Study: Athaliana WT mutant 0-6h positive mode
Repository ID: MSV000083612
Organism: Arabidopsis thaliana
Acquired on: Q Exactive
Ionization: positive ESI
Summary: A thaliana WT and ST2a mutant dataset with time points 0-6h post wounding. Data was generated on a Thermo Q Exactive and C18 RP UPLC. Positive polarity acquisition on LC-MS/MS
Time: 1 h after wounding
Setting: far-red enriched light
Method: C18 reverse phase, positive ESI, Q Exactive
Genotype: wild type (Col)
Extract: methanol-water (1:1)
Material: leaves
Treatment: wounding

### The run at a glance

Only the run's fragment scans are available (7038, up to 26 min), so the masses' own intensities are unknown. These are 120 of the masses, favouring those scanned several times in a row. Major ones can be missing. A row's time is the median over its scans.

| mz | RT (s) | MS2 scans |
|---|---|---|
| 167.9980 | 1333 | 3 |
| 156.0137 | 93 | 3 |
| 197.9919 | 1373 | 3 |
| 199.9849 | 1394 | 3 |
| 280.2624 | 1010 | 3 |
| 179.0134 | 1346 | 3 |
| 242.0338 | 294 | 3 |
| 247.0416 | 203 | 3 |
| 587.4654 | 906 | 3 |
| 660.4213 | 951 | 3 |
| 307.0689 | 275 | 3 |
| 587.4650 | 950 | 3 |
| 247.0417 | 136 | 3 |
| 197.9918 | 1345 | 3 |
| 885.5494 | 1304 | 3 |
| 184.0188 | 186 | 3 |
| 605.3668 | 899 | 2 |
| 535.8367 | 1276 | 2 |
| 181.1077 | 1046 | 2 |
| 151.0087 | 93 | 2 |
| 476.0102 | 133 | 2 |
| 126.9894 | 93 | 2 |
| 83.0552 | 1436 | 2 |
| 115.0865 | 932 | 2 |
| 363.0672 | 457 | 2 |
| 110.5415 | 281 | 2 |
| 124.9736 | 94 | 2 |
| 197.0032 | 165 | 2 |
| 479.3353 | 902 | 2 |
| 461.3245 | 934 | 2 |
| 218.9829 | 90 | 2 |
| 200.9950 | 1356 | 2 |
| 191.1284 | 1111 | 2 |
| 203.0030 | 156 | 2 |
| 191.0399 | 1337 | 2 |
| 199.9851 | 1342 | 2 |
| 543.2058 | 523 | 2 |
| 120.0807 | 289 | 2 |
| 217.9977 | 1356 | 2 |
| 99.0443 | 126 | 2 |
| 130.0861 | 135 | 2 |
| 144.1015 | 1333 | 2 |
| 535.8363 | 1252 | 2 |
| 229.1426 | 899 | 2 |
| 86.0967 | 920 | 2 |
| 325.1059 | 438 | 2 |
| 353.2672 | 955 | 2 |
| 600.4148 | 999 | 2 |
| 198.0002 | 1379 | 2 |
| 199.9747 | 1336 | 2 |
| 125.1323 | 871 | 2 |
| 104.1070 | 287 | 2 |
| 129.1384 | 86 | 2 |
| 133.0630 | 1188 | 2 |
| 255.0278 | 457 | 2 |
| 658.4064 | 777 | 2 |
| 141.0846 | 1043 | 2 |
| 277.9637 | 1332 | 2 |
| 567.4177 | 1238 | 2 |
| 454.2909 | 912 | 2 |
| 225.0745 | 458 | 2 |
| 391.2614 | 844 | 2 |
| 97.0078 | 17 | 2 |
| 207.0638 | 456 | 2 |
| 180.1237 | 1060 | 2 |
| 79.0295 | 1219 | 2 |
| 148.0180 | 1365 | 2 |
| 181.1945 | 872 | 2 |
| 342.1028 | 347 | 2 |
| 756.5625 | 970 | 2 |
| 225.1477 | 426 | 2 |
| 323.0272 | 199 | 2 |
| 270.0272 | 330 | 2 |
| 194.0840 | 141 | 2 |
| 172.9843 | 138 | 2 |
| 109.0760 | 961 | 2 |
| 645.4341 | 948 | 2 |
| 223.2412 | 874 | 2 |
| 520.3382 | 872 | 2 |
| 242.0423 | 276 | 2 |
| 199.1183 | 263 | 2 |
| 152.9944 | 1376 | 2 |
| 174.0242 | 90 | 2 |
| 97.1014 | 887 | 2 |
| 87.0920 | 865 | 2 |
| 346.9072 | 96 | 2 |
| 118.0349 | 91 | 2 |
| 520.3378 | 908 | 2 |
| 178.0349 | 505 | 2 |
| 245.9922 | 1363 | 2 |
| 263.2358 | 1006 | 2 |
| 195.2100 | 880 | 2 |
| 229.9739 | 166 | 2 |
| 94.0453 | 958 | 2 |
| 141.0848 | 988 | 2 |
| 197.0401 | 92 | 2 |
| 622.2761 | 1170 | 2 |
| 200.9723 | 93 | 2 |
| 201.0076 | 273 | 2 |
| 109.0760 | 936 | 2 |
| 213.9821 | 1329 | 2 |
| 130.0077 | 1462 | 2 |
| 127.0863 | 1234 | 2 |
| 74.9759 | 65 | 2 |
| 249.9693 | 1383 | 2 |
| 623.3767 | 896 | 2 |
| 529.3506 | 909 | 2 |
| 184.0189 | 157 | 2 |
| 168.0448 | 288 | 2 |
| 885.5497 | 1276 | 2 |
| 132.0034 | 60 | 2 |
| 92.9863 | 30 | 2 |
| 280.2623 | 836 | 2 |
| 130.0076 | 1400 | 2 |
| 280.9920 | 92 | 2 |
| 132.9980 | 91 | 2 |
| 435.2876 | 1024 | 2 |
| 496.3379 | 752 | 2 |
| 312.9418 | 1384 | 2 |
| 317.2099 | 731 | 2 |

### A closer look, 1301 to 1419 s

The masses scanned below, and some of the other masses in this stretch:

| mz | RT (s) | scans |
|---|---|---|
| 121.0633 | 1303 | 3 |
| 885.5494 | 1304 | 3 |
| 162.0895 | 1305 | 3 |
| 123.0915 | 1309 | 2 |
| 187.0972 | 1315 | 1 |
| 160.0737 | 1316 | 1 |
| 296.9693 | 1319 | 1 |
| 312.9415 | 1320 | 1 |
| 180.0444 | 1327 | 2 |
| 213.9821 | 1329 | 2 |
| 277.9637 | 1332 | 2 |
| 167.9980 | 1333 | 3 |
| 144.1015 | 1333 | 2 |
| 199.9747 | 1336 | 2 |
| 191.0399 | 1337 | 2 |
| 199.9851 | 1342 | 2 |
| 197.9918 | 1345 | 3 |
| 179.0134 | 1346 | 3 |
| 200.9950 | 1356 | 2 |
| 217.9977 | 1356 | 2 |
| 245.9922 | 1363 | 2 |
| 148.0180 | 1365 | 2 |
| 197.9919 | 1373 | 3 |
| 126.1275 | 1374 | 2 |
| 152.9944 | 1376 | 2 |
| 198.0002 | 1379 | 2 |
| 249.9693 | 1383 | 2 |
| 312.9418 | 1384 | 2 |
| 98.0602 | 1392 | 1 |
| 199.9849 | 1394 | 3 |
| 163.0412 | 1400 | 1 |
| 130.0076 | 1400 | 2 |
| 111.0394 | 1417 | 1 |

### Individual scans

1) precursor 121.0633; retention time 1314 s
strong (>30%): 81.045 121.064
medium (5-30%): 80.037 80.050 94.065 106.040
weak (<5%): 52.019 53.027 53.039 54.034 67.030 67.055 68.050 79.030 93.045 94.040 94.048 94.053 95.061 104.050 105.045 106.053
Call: Low-mass fragments fit 106.040 C5H4N3+, 81.045 C4H5N2+, 80.050 C5H6N+.

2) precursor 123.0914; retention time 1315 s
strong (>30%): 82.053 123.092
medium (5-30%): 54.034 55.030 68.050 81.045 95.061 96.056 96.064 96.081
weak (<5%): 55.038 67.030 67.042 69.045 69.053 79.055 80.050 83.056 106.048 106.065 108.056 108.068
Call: Likely formula C7H10N2 ([M+H]+, ion C7H11N2+). Estimated probability 0.78.
Ranked candidates for C7H10N2 [M+H]+:
  N-prop-2-enyl-1H-pyrrol-2-amine, C=CCNc1ccc[nH]1 25%
  N-prop-2-enyl-1H-pyrrol-3-amine, C=CCNc1cc[nH]c1 11%
  N-prop-2-enylpyrrol-1-amine, C=CCNn1cccc1 4%
  something else 60%

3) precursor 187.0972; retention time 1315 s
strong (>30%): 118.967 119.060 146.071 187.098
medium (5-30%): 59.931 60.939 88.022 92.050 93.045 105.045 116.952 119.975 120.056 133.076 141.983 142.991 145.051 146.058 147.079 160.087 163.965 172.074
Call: Ion formula C10H11N4+; adduct and structure open. Estimated probability 0.93.

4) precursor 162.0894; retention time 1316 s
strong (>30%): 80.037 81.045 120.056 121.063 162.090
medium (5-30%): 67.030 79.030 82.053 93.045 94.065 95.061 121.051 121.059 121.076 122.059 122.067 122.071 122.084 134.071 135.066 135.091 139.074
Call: Low-mass fragments fit 134.071 C7H8N3+, 121.076 C7H9N2+, 120.056 C6H6N3+, 94.065 C6H8N+, 93.045 C5H5N2+.

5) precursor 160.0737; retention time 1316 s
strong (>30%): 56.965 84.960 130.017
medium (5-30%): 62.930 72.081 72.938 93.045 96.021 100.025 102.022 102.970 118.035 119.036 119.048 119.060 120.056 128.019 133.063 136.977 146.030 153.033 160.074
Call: Precursor loses HCN to 133.063. Low-mass fragments fit 120.056 C6H6N3+, 119.060 C7H7N2+, 93.045 C5H5N2+, 72.081 C4H10N+.

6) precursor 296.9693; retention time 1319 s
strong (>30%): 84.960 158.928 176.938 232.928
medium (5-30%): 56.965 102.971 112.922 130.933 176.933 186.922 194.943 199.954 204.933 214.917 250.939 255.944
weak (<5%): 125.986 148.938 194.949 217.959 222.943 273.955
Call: Reads as inorganic or metal-containing ion. Estimated probability 0.80.

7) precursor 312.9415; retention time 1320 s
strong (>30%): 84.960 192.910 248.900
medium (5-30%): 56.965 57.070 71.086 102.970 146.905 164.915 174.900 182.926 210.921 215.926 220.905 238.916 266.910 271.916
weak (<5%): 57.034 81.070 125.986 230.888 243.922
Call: Reads as inorganic or metal-containing ion. Estimated probability 0.80.

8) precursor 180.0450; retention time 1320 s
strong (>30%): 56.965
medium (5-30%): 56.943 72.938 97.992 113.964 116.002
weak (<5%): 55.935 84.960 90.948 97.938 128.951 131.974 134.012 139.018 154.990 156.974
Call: Probably not a sample metabolite as such: calcium adduct ion, CaC6H10N3O+. Estimated probability 0.94.

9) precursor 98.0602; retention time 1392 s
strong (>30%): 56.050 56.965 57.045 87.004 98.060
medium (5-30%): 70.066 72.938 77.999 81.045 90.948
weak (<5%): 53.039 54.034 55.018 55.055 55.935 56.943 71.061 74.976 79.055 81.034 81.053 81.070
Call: Tentative composition C5H8NO+. A better scan would help confirm this. Much of the strong signal is not assigned to this ion.

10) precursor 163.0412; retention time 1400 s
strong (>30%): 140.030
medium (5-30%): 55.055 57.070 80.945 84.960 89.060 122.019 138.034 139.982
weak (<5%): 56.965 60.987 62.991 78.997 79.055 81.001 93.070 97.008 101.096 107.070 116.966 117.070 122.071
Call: Low-mass fragments fit 89.060 C4H9O2+, 57.070 C4H9+, 55.055 C4H7+.

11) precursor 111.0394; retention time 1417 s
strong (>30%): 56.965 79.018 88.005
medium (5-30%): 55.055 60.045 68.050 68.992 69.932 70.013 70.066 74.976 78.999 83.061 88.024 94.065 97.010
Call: Low-mass fragments fit 60.045 C2H6NO+.

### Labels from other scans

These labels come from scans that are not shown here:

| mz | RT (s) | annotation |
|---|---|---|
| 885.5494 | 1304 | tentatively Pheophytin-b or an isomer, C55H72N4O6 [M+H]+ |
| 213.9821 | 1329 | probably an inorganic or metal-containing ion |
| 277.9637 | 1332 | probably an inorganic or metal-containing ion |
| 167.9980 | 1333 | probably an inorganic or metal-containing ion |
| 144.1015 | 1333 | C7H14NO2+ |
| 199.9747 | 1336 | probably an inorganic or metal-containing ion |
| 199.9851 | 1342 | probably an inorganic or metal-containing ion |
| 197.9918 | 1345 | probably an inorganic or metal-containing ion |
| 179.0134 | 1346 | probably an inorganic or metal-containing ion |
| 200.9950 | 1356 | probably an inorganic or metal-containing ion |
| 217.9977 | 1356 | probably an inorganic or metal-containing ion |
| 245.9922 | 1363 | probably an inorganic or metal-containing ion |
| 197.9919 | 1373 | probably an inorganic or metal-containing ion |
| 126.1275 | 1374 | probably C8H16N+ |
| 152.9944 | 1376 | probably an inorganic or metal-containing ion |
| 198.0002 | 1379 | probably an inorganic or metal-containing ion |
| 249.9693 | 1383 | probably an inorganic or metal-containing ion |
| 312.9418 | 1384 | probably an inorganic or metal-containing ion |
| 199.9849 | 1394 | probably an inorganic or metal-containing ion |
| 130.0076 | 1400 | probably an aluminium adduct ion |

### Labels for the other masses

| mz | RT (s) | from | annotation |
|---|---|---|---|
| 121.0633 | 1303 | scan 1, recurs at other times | no label (perhaps background, or a peak's tail) |
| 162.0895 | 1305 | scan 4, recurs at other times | no label (perhaps background, or a peak's tail) |
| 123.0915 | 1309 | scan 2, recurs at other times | probably C7H10N2 [M+H]+ (perhaps background, or a peak's tail) |
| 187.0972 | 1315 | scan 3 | C10H11N4+ |
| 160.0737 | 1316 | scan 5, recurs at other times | no label (perhaps background, or a peak's tail) |
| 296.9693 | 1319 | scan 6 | probably an inorganic or metal-containing ion |
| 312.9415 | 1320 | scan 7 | probably an inorganic or metal-containing ion |
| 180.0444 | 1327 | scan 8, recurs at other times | probably a calcium adduct ion (perhaps background, or a peak's tail) |
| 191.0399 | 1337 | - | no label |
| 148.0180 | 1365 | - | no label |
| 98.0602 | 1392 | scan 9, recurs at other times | tentatively C5H8NO+ (the spectrum may be mixed) (perhaps background, or a peak's tail) |
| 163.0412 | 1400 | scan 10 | no label |
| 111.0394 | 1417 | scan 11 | no label |